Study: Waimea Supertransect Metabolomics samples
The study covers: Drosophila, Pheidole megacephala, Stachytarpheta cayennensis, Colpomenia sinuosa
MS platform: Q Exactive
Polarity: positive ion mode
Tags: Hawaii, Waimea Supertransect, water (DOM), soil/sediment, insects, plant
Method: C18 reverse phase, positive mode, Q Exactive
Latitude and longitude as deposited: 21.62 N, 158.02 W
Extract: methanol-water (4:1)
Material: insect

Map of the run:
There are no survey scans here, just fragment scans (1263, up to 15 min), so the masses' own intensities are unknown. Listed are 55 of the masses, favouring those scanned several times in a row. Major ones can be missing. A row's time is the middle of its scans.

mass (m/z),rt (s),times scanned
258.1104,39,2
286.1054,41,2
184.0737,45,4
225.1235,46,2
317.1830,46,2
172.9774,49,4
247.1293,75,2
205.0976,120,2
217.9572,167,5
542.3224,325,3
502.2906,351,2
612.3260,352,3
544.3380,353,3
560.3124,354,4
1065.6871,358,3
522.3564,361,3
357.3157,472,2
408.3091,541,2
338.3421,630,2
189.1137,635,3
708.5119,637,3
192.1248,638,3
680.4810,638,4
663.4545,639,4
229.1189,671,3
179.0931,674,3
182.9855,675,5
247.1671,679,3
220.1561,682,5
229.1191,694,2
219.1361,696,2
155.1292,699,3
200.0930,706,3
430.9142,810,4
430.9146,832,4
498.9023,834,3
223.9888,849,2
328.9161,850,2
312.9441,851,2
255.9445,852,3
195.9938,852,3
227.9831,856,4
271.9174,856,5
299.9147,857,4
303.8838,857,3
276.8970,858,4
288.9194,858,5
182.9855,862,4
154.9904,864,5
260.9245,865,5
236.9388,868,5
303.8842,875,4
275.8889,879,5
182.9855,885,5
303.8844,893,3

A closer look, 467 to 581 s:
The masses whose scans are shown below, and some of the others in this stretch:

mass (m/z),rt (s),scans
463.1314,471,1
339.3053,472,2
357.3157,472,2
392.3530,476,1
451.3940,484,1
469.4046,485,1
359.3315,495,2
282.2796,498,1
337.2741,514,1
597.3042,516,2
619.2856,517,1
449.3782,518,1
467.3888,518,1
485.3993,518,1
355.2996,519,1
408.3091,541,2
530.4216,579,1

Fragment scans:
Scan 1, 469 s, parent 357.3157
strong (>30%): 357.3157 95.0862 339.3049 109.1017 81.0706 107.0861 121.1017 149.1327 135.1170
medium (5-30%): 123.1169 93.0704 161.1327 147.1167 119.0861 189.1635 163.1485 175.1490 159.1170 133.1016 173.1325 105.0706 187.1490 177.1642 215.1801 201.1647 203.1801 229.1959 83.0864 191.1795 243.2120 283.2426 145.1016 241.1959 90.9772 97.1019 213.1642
The ion is C25H41O+.
Peak assignments:
- 357.3157: precursor
- 339.3049: C25H39+
- 283.2426: C21H31+
- 243.2120: C18H27+
- 241.1959: C18H25+
- 229.1959: C17H25+
- 215.1801: C16H23+
- 213.1642: C16H21+
- 203.1801: C15H23+
- 201.1647: C15H21+
- 191.1795: C14H23+
- 187.1490: C14H19+
- 177.1642: C13H21+
- 175.1490: C13H19+
- 173.1325: C13H17+
- 163.1485: C12H19+
- 161.1327: C12H17+
- 159.1170: C12H15+
- 149.1327: C11H17+
- 147.1167: C11H15+
- 145.1016: C11H13+
- 135.1170: C10H15+
- 133.1016: C10H13+
- 123.1169: C9H15+
- 121.1017: C9H13+
- 119.0861: C9H11+
- 109.1017: C8H13+
- 107.0861: C8H11+
- 105.0706: C8H9+
- 97.1019: C7H13+
- 95.0862: C7H11+
- 93.0704: C7H9+
- 83.0864: C6H11+
- 81.0706: C6H9+

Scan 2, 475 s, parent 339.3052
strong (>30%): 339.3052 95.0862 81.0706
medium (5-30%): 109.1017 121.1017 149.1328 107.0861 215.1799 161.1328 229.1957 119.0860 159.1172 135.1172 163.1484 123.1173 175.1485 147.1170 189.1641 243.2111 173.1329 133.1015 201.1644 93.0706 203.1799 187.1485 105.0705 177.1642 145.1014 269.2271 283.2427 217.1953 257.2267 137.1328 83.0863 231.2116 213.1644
Best ion formula, uncertain: C25H39+.
Peak assignments:
- 339.3052: precursor
- 283.2427: C21H31+
- 269.2271: C20H29+
- 257.2267: C19H29+
- 243.2111: C18H27+
- 231.2116: C17H27+
- 229.1957: C17H25+
- 217.1953: C16H25+
- 215.1799: C16H23+
- 213.1644: C16H21+
- 203.1799: C15H23+
- 201.1644: C15H21+
- 189.1641: C14H21+
- 187.1485: C14H19+
- 177.1642: C13H21+
- 175.1485: C13H19+
- 173.1329: C13H17+
- 163.1484: C12H19+
- 161.1328: C12H17+
- 159.1172: C12H15+
- 149.1328: C11H17+
- 147.1170: C11H15+
- 145.1014: C11H13+
- 137.1328: C10H17+
- 135.1172: C10H15+
- 133.1015: C10H13+
- 123.1173: C9H15+
- 121.1017: C9H13+
- 119.0860: C9H11+
- 109.1017: C8H13+
- 107.0861: C8H11+
- 105.0705: C8H9+
- 95.0862: C7H11+
- 93.0706: C7H9+
- 83.0863: C6H11+
- 81.0706: C6H9+

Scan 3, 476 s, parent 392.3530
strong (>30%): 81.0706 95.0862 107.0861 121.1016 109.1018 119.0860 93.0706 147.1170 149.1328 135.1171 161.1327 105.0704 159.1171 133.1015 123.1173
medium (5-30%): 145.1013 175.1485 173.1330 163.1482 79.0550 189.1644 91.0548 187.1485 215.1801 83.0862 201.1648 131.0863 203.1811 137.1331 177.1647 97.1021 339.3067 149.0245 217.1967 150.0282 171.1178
The ion is C25H46NO2+.
Peak assignments:
- 339.3067: C25H39+
- 217.1967: C16H25+
- 215.1801: C16H23+
- 203.1811: C15H23+
- 201.1648: C15H21+
- 189.1644: C14H21+
- 187.1485: C14H19+
- 177.1647: C13H21+
- 175.1485: C13H19+
- 173.1330: C13H17+
- 171.1178: C13H15+
- 163.1482: C12H19+
- 161.1327: C12H17+
- 159.1171: C12H15+
- 149.1328: C11H17+
- 147.1170: C11H15+
- 145.1013: C11H13+
- 137.1331: C10H17+
- 135.1171: C10H15+
- 133.1015: C10H13+
- 131.0863: C10H11+
- 123.1173: C9H15+
- 121.1016: C9H13+
- 119.0860: C9H11+
- 109.1018: C8H13+
- 107.0861: C8H11+
- 105.0704: C8H9+
- 97.1021: C7H13+
- 95.0862: C7H11+
- 93.0706: C7H9+
- 91.0548: C7H7+
- 83.0862: C6H11+
- 81.0706: C6H9+
- 79.0550: C6H7+

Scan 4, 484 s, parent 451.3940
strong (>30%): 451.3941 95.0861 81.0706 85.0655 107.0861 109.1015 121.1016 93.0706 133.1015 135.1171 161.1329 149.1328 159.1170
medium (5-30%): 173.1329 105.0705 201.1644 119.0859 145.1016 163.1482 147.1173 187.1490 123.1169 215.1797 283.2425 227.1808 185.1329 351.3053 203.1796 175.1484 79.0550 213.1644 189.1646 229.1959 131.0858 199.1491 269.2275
The ion is C32H51O+.
Peak assignments:
- 451.3941: precursor
- 351.3053: C26H39+
- 283.2425: C21H31+
- 269.2275: C20H29+
- 229.1959: C17H25+
- 227.1808: C17H23+
- 215.1797: C16H23+
- 213.1644: C16H21+
- 203.1796: C15H23+
- 201.1644: C15H21+
- 199.1491: C15H19+
- 189.1646: C14H21+
- 187.1490: C14H19+
- 185.1329: C14H17+
- 175.1484: C13H19+
- 173.1329: C13H17+
- 163.1482: C12H19+
- 161.1329: C12H17+
- 159.1170: C12H15+
- 149.1328: C11H17+
- 147.1173: C11H15+
- 145.1016: C11H13+
- 135.1171: C10H15+
- 133.1015: C10H13+
- 131.0858: C10H11+
- 123.1169: C9H15+
- 121.1016: C9H13+
- 119.0859: C9H11+
- 109.1015: C8H13+
- 107.0861: C8H11+
- 105.0705: C8H9+
- 95.0861: C7H11+
- 93.0706: C7H9+
- 85.0655: C5H9O+
- 81.0706: C6H9+
- 79.0550: C6H7+

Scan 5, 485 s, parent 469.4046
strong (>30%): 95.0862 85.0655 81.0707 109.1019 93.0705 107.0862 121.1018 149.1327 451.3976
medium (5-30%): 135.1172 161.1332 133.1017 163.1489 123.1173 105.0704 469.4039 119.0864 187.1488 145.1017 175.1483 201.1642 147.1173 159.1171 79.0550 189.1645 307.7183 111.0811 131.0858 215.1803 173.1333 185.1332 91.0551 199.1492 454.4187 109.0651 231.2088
The ion is C32H53O2+. Another ion of the same compound would help confirm this.
Peak assignments:
- 469.4039: precursor
- 215.1803: C16H23+
- 201.1642: C15H21+
- 199.1492: C15H19+
- 189.1645: C14H21+
- 187.1488: C14H19+
- 185.1332: C14H17+
- 175.1483: C13H19+
- 173.1333: C13H17+
- 163.1489: C12H19+
- 161.1332: C12H17+
- 159.1171: C12H15+
- 149.1327: C11H17+
- 147.1173: C11H15+
- 145.1017: C11H13+
- 135.1172: C10H15+
- 133.1017: C10H13+
- 131.0858: C10H11+
- 123.1173: C9H15+
- 121.1018: C9H13+
- 119.0864: C9H11+
- 111.0811: C7H11O+
- 109.1019: C8H13+
- 109.0651: C7H9O+
- 107.0862: C8H11+
- 105.0704: C8H9+
- 95.0862: C7H11+
- 93.0705: C7H9+
- 91.0551: C7H7+
- 85.0655: C5H9O+
- 81.0707: C6H9+
- 79.0550: C6H7+

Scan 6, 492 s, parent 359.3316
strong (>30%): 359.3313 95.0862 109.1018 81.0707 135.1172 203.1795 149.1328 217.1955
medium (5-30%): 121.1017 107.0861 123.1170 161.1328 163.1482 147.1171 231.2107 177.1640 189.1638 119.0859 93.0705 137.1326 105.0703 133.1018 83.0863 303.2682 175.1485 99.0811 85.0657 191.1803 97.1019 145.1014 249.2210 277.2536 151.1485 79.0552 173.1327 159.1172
The ion is C25H43O+.
Peak assignments:
- 359.3313: precursor
- 277.2536: C19H33O+
- 231.2107: C17H27+
- 217.1955: C16H25+
- 203.1795: C15H23+
- 191.1803: C14H23+
- 189.1638: C14H21+
- 177.1640: C13H21+
- 175.1485: C13H19+
- 173.1327: C13H17+
- 163.1482: C12H19+
- 161.1328: C12H17+
- 159.1172: C12H15+
- 151.1485: C11H19+
- 149.1328: C11H17+
- 147.1171: C11H15+
- 145.1014: C11H13+
- 137.1326: C10H17+
- 135.1172: C10H15+
- 133.1018: C10H13+
- 123.1170: C9H15+
- 121.1017: C9H13+
- 119.0859: C9H11+
- 109.1018: C8H13+
- 107.0861: C8H11+
- 105.0703: C8H9+
- 99.0811: C6H11O+
- 97.1019: C7H13+
- 95.0862: C7H11+
- 93.0705: C7H9+
- 85.0657: C5H9O+
- 83.0863: C6H11+
- 81.0707: C6H9+
- 79.0552: C6H7+

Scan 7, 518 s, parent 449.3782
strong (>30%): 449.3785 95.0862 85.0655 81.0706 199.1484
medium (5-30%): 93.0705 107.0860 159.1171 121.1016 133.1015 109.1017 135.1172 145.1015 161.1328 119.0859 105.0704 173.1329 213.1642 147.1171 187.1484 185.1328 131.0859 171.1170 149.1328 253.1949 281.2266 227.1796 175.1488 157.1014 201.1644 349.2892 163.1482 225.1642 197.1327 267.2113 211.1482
The ion is C32H49O+. Another ion of the same compound would help confirm this.
Peak assignments:
- 449.3785: precursor
- 349.2892: C26H37+
- 281.2266: C21H29+
- 267.2113: C20H27+
- 227.1796: C17H23+
- 225.1642: C17H21+
- 213.1642: C16H21+
- 211.1482: C16H19+
- 201.1644: C15H21+
- 199.1484: C15H19+
- 197.1327: C15H17+
- 187.1484: C14H19+
- 185.1328: C14H17+
- 175.1488: C13H19+
- 173.1329: C13H17+
- 171.1170: C13H15+
- 163.1482: C12H19+
- 161.1328: C12H17+
- 159.1171: C12H15+
- 157.1014: C12H13+
- 149.1328: C11H17+
- 147.1171: C11H15+
- 145.1015: C11H13+
- 135.1172: C10H15+
- 133.1015: C10H13+
- 131.0859: C10H11+
- 121.1016: C9H13+
- 119.0859: C9H11+
- 109.1017: C8H13+
- 107.0860: C8H11+
- 105.0704: C8H9+
- 95.0862: C7H11+
- 93.0705: C7H9+
- 85.0655: C5H9O+
- 81.0706: C6H9+

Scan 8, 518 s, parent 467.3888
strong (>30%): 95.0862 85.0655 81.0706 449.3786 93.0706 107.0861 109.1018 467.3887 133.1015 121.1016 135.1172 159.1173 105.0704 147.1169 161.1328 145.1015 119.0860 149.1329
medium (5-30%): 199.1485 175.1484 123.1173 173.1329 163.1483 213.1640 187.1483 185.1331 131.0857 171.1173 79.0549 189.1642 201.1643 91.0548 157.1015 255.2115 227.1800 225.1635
The ion is C32H51O2+. Class: Prenol lipids.
Peak assignments:
- 467.3887: precursor
- 449.3786: C32H49O+
- 255.2115: C19H27+
- 227.1800: C17H23+
- 213.1640: C16H21+
- 201.1643: C15H21+
- 199.1485: C15H19+
- 189.1642: C14H21+
- 187.1483: C14H19+
- 185.1331: C14H17+
- 175.1484: C13H19+
- 173.1329: C13H17+
- 171.1173: C13H15+
- 163.1483: C12H19+
- 161.1328: C12H17+
- 159.1173: C12H15+
- 157.1015: C12H13+
- 149.1329: C11H17+
- 147.1169: C11H15+
- 145.1015: C11H13+
- 135.1172: C10H15+
- 133.1015: C10H13+
- 131.0857: C10H11+
- 123.1173: C9H15+
- 121.1016: C9H13+
- 119.0860: C9H11+
- 109.1018: C8H13+
- 107.0861: C8H11+
- 105.0704: C8H9+
- 95.0862: C7H11+
- 93.0706: C7H9+
- 91.0548: C7H7+
- 85.0655: C5H9O+
- 81.0706: C6H9+
- 79.0549: C6H7+

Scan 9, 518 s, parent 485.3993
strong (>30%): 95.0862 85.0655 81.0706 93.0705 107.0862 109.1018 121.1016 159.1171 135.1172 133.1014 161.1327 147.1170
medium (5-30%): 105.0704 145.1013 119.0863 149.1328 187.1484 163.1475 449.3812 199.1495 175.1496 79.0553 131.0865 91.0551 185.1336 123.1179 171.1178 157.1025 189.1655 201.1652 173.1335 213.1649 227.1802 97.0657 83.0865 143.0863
C32H53O3+; most likely C32H52O3 as [M+H]+. No structure assigned. Class: Prenol lipids.
Structure candidates for C32H52O3 [M+H]+, most likely first:
- CC(=O)OC1CCC2(C)C(CCC3(C)C2CCC2C4C5OCC4(CCC5(C)C)CCC23C)C1(C)C 7%
- CC(=O)OC1CCC2(C)C3=C(CCC2C1(C)C)C1(C)CCC(C(C)CCC(=O)C(C)C)C1(C)CC3 6%
- CC(=O)OC1CCC23CC24CCC2(C)C(C(C)CCC(=O)C(C)C)CCC2(C)C4CCC3C1(C)C 3%
- CC(=O)OC1CC(C)(C)C2CCC3(C)C(CCC4C5C6OCC5(CCC6(C)C)CCC43C)C2(C)C1 3%
- other 81%
Peak assignments:
- 227.1802: C17H23+
- 213.1649: C16H21+
- 201.1652: C15H21+
- 199.1495: C15H19+
- 189.1655: C14H21+
- 187.1484: C14H19+
- 185.1336: C14H17+
- 175.1496: C13H19+
- 173.1335: C13H17+
- 171.1178: C13H15+
- 161.1327: C12H17+
- 159.1171: C12H15+
- 157.1025: C12H13+
- 149.1328: C11H17+
- 147.1170: C11H15+
- 145.1013: C11H13+
- 143.0863: C11H11+
- 135.1172: C10H15+
- 133.1014: C10H13+
- 131.0865: C10H11+
- 123.1179: C9H15+
- 121.1016: C9H13+
- 119.0863: C9H11+
- 109.1018: C8H13+
- 107.0862: C8H11+
- 105.0704: C8H9+
- 97.0657: C6H9O+
- 95.0862: C7H11+
- 93.0705: C7H9+
- 91.0551: C7H7+
- 85.0655: C5H9O+
- 83.0865: C6H11+
- 81.0706: C6H9+
- 79.0553: C6H7+

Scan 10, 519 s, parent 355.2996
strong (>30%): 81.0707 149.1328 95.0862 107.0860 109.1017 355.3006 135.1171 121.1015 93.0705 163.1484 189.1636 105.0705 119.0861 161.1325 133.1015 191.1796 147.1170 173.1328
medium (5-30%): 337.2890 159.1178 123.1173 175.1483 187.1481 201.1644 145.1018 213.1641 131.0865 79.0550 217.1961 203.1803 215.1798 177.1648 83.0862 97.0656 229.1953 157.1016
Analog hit: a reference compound | CC(C=O)=CCCC(C)C1CCC(C)C12CC=C(C)C(O)C2 | [M+H-H2O]+ | delta +68.0626 | +C5H8. (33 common, 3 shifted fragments) Ion formula C25H39O+. The scaffold is a hypothesis.
Peak assignments:
- 355.3006: precursor
- 229.1953: C17H25+
- 217.1961: C16H25+
- 215.1798: C16H23+
- 213.1641: C16H21+
- 203.1803: C15H23+
- 201.1644: C15H21+
- 191.1796: C14H23+
- 189.1636: C14H21+
- 187.1481: C14H19+
- 177.1648: C13H21+
- 175.1483: C13H19+
- 173.1328: C13H17+
- 163.1484: C12H19+
- 161.1325: C12H17+
- 159.1178: C12H15+
- 157.1016: C12H13+
- 149.1328: C11H17+
- 147.1170: C11H15+
- 145.1018: C11H13+
- 135.1171: C10H15+
- 133.1015: C10H13+
- 131.0865: C10H11+
- 123.1173: C9H15+
- 121.1015: C9H13+
- 119.0861: C9H11+
- 109.1017: C8H13+
- 107.0860: C8H11+
- 105.0705: C8H9+
- 97.0656: C6H9O+
- 95.0862: C7H11+
- 93.0705: C7H9+
- 83.0862: C6H11+
- 81.0707: C6H9+
- 79.0550: C6H7+

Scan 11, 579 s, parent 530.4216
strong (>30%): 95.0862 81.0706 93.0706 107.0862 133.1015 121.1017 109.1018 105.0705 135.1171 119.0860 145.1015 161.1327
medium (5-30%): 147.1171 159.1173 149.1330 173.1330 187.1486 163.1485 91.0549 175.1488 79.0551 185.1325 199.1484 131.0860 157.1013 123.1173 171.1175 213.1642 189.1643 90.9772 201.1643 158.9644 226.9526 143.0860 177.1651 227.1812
The ion is C33H56NO4+.
Peak assignments:
- 227.1812: C17H23+
- 213.1642: C16H21+
- 201.1643: C15H21+
- 199.1484: C15H19+
- 189.1643: C14H21+
- 187.1486: C14H19+
- 185.1325: C14H17+
- 177.1651: C13H21+
- 175.1488: C13H19+
- 173.1330: C13H17+
- 171.1175: C13H15+
- 163.1485: C12H19+
- 161.1327: C12H17+
- 159.1173: C12H15+
- 157.1013: C12H13+
- 149.1330: C11H17+
- 147.1171: C11H15+
- 145.1015: C11H13+
- 143.0860: C11H11+
- 135.1171: C10H15+
- 133.1015: C10H13+
- 131.0860: C10H11+
- 123.1173: C9H15+
- 121.1017: C9H13+
- 119.0860: C9H11+
- 109.1018: C8H13+
- 107.0862: C8H11+
- 105.0705: C8H9+
- 95.0862: C7H11+
- 93.0706: C7H9+
- 91.0549: C7H7+
- 81.0706: C6H9+
- 79.0551: C6H7+

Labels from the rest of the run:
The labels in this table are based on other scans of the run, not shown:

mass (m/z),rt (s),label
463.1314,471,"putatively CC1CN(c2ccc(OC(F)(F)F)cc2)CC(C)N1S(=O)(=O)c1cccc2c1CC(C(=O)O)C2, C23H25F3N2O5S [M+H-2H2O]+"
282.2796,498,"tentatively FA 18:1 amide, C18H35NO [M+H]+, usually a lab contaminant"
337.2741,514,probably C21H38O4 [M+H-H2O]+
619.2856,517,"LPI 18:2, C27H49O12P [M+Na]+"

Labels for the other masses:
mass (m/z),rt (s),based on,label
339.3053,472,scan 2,tentatively C25H39+
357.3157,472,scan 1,C25H41O+
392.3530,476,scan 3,C25H46NO2+
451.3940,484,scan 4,C32H51O+
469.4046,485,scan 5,probably C32H53O2+
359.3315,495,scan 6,C25H43O+
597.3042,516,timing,probably [M+H]+ of the molecule that gives 619.2856 (LPI 18:2)
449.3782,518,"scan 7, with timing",probably [M+H-2H2O]+ of the molecule that gives 485.3993 (C32H52O3)
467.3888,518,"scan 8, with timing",probably [M+H-H2O]+ of the molecule that gives 485.3993 (C32H52O3)
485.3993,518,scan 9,probably C32H52O3 [M+H]+
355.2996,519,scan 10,C25H39O+
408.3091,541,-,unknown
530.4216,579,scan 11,C33H56NO4+

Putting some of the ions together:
- At 517 s, 2 masses probably come from one molecule, LPI 18:2 (C27H49O12P): 619.2856 [M+Na]+ and 597.3042 [M+H]+.
- At 518 s, 3 masses probably come from one molecule, C32H52O3: 485.3993 [M+H]+, 467.3888 [M+H-H2O]+ and 449.3782 [M+H-2H2O]+.